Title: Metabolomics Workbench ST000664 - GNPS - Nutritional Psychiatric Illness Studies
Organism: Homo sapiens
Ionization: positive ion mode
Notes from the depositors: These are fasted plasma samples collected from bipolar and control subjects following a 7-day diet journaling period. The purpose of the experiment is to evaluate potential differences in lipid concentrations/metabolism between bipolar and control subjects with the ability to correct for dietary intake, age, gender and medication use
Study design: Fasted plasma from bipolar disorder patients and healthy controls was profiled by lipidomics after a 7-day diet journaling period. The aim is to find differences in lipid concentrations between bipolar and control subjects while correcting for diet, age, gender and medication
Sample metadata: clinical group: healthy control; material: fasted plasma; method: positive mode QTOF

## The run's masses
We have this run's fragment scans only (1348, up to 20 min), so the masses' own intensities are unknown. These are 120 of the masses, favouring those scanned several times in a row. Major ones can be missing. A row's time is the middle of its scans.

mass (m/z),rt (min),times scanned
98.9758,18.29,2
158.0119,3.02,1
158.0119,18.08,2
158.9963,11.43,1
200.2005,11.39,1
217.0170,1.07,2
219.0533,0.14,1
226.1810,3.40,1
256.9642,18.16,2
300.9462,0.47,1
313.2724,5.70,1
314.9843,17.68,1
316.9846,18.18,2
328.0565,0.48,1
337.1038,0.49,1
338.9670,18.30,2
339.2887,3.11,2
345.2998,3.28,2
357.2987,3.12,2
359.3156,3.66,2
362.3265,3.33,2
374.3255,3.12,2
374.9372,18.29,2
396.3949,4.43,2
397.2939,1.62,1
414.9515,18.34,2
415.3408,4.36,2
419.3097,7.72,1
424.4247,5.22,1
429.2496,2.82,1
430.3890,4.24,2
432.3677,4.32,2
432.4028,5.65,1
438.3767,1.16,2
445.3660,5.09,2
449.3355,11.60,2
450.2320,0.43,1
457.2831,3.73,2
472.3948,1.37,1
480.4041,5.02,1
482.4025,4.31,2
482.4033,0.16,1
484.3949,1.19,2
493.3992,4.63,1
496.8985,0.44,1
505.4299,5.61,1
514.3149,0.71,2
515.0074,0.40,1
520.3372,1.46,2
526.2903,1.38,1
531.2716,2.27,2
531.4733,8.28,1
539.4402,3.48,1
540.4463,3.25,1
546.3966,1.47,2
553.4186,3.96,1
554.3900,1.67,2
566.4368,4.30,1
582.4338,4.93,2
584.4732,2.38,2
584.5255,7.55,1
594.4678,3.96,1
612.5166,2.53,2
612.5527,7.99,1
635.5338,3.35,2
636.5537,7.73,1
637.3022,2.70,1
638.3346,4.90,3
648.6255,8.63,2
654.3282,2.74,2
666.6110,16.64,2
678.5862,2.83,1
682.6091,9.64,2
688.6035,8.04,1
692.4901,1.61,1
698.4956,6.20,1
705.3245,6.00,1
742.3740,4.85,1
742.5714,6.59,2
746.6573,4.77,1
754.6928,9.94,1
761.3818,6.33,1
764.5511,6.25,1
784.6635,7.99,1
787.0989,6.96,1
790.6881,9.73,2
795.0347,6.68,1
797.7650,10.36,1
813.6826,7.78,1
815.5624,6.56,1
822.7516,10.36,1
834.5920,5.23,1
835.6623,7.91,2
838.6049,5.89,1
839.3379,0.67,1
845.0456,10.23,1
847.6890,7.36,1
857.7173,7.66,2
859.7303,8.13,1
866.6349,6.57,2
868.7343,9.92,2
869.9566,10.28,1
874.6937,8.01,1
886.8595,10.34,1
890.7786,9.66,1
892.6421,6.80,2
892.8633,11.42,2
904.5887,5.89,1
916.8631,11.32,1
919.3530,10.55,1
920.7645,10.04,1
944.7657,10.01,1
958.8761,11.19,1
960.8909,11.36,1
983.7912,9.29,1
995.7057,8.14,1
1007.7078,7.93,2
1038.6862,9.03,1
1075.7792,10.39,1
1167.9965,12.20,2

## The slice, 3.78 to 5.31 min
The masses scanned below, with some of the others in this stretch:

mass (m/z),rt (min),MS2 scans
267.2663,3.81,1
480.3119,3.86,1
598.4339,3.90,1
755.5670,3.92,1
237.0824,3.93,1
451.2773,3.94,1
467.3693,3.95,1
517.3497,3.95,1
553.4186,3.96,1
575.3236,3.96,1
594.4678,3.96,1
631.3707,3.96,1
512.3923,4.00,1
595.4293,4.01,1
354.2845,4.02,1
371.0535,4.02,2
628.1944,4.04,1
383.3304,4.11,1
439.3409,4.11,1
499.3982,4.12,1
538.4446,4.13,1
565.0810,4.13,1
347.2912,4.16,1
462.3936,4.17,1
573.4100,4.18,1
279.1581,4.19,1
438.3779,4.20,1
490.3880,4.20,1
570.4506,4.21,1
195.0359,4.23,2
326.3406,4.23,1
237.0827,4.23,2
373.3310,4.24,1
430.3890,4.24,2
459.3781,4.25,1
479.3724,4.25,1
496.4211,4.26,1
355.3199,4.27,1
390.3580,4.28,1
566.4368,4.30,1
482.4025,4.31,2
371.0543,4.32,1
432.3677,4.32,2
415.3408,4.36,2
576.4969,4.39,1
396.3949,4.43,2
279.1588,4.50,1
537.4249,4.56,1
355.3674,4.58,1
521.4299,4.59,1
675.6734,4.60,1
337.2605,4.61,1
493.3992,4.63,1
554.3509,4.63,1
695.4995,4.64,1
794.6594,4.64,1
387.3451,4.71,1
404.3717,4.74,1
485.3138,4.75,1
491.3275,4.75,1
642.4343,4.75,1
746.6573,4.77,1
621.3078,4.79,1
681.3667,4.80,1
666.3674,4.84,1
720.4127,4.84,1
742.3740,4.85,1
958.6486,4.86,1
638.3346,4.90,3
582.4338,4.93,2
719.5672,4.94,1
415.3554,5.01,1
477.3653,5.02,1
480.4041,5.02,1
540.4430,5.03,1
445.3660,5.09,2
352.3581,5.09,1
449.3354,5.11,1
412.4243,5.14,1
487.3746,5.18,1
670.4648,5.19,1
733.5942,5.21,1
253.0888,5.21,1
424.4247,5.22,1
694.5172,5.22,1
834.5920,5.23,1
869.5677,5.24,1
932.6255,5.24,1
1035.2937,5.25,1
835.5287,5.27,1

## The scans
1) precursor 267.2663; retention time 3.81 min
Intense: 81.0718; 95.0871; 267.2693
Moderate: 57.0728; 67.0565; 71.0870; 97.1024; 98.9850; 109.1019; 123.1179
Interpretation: The ion is C18H35O+. This scan alone may not settle the call.

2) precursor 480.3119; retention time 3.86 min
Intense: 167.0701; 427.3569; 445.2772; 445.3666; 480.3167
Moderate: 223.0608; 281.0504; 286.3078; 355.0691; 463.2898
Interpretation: Neutral losses: NH3 to 463.2898, H2O + NH3 to 445.2772. No formula scored well. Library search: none.

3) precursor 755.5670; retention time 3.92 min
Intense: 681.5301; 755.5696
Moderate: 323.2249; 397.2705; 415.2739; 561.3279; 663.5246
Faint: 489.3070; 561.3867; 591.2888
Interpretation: Candidate ion formulas, none certain: C42H80N2O7P+, score 0.16. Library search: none.

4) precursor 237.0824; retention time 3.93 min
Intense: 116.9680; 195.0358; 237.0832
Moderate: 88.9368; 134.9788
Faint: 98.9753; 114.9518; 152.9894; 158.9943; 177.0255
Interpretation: Likely inorganic or metal-containing ion.

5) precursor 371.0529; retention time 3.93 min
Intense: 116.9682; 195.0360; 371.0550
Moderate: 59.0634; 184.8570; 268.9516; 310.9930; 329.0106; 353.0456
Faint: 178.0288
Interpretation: Likely metal adduct ion.

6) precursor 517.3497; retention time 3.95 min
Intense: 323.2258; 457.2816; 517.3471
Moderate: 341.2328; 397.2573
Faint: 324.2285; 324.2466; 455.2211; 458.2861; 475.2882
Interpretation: Tentative composition C29H50NaO6+. This ion alone may not settle the call. Some main peaks are unassigned, so the spectrum may be mixed.

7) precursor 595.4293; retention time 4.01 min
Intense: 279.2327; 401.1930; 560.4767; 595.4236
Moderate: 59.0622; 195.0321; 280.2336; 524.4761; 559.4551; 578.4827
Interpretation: Neutral losses: HCl to 559.4551. No formula scored well. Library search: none.

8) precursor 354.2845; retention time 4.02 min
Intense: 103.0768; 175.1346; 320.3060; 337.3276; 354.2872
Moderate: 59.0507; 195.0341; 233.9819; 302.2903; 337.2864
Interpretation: Tentative composition C17H40NO6+. This spectrum alone may not be enough to confirm it.

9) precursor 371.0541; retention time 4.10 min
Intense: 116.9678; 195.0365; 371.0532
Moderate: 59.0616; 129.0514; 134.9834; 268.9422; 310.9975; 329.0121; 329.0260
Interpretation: Likely metal adduct ion.

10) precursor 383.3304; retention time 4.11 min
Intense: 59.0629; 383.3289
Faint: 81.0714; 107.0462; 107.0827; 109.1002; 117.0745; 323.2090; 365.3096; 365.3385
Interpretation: Tentative composition C27H43O+. This spectrum alone may not be enough to confirm it.

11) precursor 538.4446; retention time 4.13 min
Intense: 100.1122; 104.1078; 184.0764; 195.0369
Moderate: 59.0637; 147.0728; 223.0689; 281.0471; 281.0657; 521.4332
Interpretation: By mass alone: 104.1078 C5H14NO+, 100.1122 C6H14N+. No formula scored well. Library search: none.

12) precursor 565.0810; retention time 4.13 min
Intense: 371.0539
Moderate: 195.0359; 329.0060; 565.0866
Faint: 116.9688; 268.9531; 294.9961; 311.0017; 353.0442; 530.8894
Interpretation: Candidate ion formulas, none certain: C16H27N2O16P2+, score 0.21. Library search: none.

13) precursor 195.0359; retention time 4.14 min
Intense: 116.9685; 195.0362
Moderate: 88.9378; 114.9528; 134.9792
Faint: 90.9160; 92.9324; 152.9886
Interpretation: Likely inorganic or metal-containing ion.

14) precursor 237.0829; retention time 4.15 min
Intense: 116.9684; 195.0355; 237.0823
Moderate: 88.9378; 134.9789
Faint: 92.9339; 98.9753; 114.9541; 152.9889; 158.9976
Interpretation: Likely inorganic or metal-containing ion.

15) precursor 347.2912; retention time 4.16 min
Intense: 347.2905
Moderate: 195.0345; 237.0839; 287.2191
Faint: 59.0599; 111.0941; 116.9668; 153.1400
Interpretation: The ion is C21H40NaO2+. This ion alone may not settle the call.

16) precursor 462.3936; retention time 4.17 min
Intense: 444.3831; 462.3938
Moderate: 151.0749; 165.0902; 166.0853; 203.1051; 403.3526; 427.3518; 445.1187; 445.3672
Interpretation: Tentative composition C29H52NO3+. This ion alone may not settle the call.
Assigned peaks:
- 462.3938 = C29H52NO3+ precursor
- 445.3672 = C29H49O3+
- 444.3831 = C29H50NO2+
- 166.0853 = C9H12NO2+
- 165.0902 = C10H13O2+
- 151.0749 = C9H11O2+

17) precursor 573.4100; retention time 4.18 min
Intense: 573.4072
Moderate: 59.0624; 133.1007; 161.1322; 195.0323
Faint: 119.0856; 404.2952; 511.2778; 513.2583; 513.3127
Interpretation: By mass alone: 161.1322 C12H17+, 133.1007 C10H13+, 119.0856 C9H11+. No formula scored well. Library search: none.

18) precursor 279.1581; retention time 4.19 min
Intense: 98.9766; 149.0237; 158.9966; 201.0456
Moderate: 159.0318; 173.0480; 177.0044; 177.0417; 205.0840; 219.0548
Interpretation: Likely calcium adduct ion: CaC10H27N2O4+.

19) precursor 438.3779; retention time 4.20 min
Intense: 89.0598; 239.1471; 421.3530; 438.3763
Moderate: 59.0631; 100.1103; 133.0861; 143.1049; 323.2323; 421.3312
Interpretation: The ion is C23H52NO6+. This scan alone may not settle the call.

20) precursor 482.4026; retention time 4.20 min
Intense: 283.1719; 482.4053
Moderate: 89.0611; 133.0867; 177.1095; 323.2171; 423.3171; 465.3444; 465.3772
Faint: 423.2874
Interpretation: The ion is C25H56NO7+. This scan alone may not settle the call.

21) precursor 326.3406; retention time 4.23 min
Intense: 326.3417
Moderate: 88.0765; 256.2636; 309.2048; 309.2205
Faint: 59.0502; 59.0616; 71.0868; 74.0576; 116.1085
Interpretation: The ion is C21H44NO+. This scan alone may not settle the call.
Assigned peaks:
- 326.3417 = C21H44NO+ precursor
- 256.2636 = C16H34NO+
- 88.0765 = C4H10NO+
- 59.0502 = C3H7O+
Structure candidates for C21H43NO [M+H]+, most likely first:
- N-undecyldecanamide, CCCCCCCCCCCNC(=O)CCCCCCCCC: 0.09
- amylamine-C16:0, CCCCCCCCCCCCCCCC(=O)NCCCCC: 0.07
- N-(3-methylbutyl)hexadecanamide, CCCCCCCCCCCCCCCC(=O)NCCC(C)C: 0.07
- none of these: 0.77

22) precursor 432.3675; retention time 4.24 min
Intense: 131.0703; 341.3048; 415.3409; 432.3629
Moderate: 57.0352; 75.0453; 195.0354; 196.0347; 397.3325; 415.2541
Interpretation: Tentative composition C24H50NO5+.
Assigned peaks:
- 415.3409 = C24H47O5+
- 397.3325 = C24H45O4+
- 341.3048 = C21H41O3+
- 131.0703 = C6H11O3+
- 75.0453 = C3H7O2+

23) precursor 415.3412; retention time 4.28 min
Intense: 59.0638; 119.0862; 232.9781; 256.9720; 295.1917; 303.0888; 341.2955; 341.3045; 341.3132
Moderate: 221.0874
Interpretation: Tentative composition C24H47O5+. This scan alone may not settle the call.

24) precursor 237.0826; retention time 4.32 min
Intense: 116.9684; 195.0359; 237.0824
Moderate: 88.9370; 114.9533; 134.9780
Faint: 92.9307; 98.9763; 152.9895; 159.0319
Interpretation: Likely inorganic or metal-containing ion.

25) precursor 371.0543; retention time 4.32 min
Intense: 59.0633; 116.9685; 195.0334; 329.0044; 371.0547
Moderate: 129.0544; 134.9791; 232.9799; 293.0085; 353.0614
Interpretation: Tentative composition C22H11O6+. May be an in-source fragment. Some main peaks are unassigned, so the spectrum may be mixed.

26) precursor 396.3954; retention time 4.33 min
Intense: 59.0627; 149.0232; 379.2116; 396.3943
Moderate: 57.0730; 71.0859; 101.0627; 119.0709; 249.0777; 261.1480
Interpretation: By mass alone: 119.0709 C5H11O3+, 71.0859 C5H11+. No formula scored well. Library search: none.

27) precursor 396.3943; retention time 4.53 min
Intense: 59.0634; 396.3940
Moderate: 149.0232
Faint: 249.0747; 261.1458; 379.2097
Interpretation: Tentative composition C24H50N3O+. This ion alone may not settle the call. Some main peaks are unassigned, so the spectrum may be mixed.

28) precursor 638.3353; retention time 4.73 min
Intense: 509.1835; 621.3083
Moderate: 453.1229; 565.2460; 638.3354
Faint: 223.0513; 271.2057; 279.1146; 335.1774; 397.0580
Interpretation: Tentative composition C33H54NO7P2+.
Assigned peaks:
- 638.3354 = C33H54NO7P2+ precursor
- 621.3083 = C33H51O7P2+
- 565.2460 = C29H43O7P2+
- 509.1835 = C25H35O7P2+
- 453.1229 = C21H27O7P2+
Structure candidates for C33H50O7P2 [M+NH4]+, most likely first:
- CC(C)(C)c1ccc(OP2OCC3(CO2)COP(=O)(Oc2ccc(C(C)(C)C)cc2C(C)(C)C)OC3)c(C(C)(C)C)c1: 0.39
- none of these: 0.61

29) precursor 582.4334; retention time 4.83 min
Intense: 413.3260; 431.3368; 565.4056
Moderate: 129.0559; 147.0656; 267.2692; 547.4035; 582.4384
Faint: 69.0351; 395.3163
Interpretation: Tentative composition C33H60NO7+.
Assigned peaks:
- 582.4384 = C33H60NO7+ precursor
- 547.4035 = C33H55O6+
- 431.3368 = C24H47O6+
- 413.3260 = C24H45O5+
- 267.2692 = C18H35O+
- 147.0656 = C6H11O4+
- 129.0559 = C6H9O3+

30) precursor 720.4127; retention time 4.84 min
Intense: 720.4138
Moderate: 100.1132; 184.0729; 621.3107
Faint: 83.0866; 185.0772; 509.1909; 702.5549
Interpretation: By mass alone: 100.1132 C6H14N+, 83.0866 C6H11+. No formula scored well. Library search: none.

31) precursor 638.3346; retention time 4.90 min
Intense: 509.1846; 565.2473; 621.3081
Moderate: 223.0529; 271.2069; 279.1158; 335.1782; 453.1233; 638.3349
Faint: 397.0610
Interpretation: Tentative composition C33H54NO7P2+.
Assigned peaks:
- 638.3349 = C33H54NO7P2+ precursor
- 621.3081 = C33H51O7P2+
- 565.2473 = C29H43O7P2+
- 509.1846 = C25H35O7P2+
- 453.1233 = C21H27O7P2+
- 271.2069 = C19H27O+
Structure candidates for C33H50O7P2 [M+NH4]+, most likely first:
- CC(C)(C)c1ccc(OP2OCC3(CO2)COP(=O)(Oc2ccc(C(C)(C)C)cc2C(C)(C)C)OC3)c(C(C)(C)C)c1: 0.39
- none of these: 0.61

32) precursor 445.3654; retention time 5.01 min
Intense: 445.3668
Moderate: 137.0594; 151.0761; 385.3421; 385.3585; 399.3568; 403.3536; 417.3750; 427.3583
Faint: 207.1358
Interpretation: Tentative composition C29H49O3+. This scan alone may not settle the call.

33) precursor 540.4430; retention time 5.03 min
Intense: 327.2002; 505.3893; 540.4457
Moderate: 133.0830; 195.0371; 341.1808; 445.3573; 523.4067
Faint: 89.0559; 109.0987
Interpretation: Tentative composition C28H62NO8+. This scan alone may not settle the call.

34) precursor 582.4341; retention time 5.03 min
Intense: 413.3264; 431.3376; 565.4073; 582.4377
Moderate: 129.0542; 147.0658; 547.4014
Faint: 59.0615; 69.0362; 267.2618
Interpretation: Tentative composition C33H60NO7+.
Assigned peaks:
- 582.4377 = C33H60NO7+ precursor
- 565.4073 = C33H57O7+
- 547.4014 = C33H55O6+
- 431.3376 = C24H47O6+
- 413.3264 = C24H45O5+
- 147.0658 = C6H11O4+
- 129.0542 = C6H9O3+

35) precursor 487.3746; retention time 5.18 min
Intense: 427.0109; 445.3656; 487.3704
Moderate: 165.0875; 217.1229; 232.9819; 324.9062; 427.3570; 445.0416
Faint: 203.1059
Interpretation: Neutral losses: C2H2O to 445.3656, C2H4O2 to 427.3570. No formula scored well. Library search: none.

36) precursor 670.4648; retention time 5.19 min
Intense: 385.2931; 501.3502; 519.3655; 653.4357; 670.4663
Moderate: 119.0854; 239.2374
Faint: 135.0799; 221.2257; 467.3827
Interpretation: Tentative composition C40H64NO7+.
Assigned peaks:
- 670.4663 = C40H64NO7+ precursor
- 519.3655 = C31H51O6+
- 385.2931 = C22H41O5+
- 239.2374 = C16H31O+
- 221.2257 = C16H29+
- 135.0799 = C9H11O+
- 119.0854 = C9H11+

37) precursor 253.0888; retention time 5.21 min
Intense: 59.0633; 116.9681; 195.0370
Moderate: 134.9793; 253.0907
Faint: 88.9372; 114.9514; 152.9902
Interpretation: The ion is C9H17O8+. May be an in-source fragment. Some main peaks are unassigned, so the spectrum may be mixed.

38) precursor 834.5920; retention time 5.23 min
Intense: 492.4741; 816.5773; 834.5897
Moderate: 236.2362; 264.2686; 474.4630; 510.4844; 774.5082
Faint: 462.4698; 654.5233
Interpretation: The ion is C44H84NO13+.

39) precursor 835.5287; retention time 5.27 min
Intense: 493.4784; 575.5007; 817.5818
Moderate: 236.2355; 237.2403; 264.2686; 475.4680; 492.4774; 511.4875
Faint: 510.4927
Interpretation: Ion C43H80O13P+, likely [M+H]+ of C43H79O13P; structure open. Likely class: Glycerophospholipids.
Assigned peaks:
- 575.5007 = C37H67O4+
- 511.4875 = C36H63O+
- 493.4784 = C36H61+

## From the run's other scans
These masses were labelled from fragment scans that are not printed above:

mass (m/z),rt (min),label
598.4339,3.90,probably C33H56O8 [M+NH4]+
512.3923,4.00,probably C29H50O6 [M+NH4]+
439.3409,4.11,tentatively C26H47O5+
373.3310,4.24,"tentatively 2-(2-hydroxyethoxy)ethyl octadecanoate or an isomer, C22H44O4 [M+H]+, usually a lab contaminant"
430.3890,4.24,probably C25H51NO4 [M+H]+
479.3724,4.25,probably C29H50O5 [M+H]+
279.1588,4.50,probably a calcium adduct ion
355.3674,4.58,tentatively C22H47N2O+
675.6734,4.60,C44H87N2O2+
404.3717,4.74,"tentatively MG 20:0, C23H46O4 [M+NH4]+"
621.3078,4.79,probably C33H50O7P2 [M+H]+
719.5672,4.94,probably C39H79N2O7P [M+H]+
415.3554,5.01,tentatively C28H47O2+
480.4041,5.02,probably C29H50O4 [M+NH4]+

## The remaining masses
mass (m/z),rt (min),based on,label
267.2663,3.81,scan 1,probably C18H35O+
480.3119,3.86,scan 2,unassigned
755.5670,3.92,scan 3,unassigned
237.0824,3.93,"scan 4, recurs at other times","probably an inorganic or metal-containing ion (perhaps background, or a peak's tail)"
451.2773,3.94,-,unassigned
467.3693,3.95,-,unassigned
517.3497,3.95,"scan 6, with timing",probably [M+Na]+ of the molecule that gives 512.3923 (C29H50O6)
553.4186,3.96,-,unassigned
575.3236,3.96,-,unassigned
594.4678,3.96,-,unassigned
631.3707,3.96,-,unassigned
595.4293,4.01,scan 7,unassigned
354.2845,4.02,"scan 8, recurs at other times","tentatively C17H40NO6+ (perhaps background, or a peak's tail)"
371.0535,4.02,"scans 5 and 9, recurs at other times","probably a metal adduct ion (perhaps background, or a peak's tail)"
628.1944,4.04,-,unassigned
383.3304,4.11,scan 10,tentatively C27H43O+
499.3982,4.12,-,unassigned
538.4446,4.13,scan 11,unassigned
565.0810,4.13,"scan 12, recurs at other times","unassigned (perhaps background, or a peak's tail)"
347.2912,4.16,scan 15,probably C21H40NaO2+
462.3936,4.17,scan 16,tentatively C29H52NO3+
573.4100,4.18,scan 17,unassigned
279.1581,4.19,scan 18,probably a calcium adduct ion
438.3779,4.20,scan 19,probably C23H52NO6+
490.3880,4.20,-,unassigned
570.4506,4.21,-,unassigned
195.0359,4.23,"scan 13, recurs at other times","probably an inorganic or metal-containing ion (perhaps background, or a peak's tail)"
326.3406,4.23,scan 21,probably C21H44NO+
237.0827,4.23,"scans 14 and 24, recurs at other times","probably an inorganic or metal-containing ion (perhaps background, or a peak's tail)"
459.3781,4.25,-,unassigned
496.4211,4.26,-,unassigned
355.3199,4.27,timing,"probably [M+H-H2O]+ of the molecule that gives 373.3310 (tentatively 2-(2-hydroxyethoxy)ethyl octadecanoate or an isomer), usually a lab contaminant"
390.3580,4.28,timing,"probably [M+NH4]+ of the molecule that gives 373.3310 (tentatively 2-(2-hydroxyethoxy)ethyl octadecanoate or an isomer), usually a lab contaminant"
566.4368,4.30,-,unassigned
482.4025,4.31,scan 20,probably C25H56NO7+
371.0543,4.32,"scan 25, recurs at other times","tentatively C22H11O6+ (the spectrum may be mixed) (perhaps background, or a peak's tail)"
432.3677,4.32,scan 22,tentatively C24H50NO5+
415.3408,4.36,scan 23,tentatively C24H47O5+
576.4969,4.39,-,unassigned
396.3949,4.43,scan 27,tentatively C24H50N3O+ (the spectrum may be mixed)
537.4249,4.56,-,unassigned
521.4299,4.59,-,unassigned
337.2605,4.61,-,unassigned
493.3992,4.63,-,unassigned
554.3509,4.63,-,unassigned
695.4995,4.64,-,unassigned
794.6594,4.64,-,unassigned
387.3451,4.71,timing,probably [M+H]+ of the molecule that gives 404.3717 (tentatively MG 20:0)
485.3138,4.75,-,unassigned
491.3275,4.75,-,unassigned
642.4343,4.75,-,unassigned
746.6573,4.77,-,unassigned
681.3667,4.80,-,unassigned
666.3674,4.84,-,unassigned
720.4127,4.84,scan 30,unassigned
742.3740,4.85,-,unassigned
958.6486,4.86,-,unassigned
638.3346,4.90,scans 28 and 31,tentatively C33H54NO7P2+
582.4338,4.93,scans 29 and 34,tentatively C33H60NO7+
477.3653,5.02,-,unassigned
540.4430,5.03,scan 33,tentatively C28H62NO8+
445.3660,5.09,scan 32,tentatively C29H49O3+
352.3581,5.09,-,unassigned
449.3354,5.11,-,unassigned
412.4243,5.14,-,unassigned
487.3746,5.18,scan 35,unassigned
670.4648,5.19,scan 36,tentatively C40H64NO7+
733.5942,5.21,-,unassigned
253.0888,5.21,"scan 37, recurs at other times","probably C9H17O8+ (the spectrum may be mixed) (perhaps background, or a peak's tail)"
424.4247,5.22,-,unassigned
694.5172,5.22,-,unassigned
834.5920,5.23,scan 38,probably C44H84NO13+
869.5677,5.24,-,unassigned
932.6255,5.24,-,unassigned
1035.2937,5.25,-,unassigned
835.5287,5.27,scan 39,probably C43H79O13P [M+H]+

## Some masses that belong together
- At 4.00 min, 2 masses probably come from one molecule, C29H50O6: 512.3923 [M+NH4]+ and 517.3497 [M+Na]+.
- At 4.24 min, 3 masses probably come from one molecule, tentatively 2-(2-hydroxyethoxy)ethyl octadecanoate or an isomer (C22H44O4), usually a lab contaminant: 373.3310 [M+H]+, 390.3580 [M+NH4]+ and 355.3199 [M+H-H2O]+.
- At 4.74 min, 2 masses probably come from one molecule, tentatively MG 20:0 (C23H46O4): 404.3717 [M+NH4]+ and 387.3451 [M+H]+.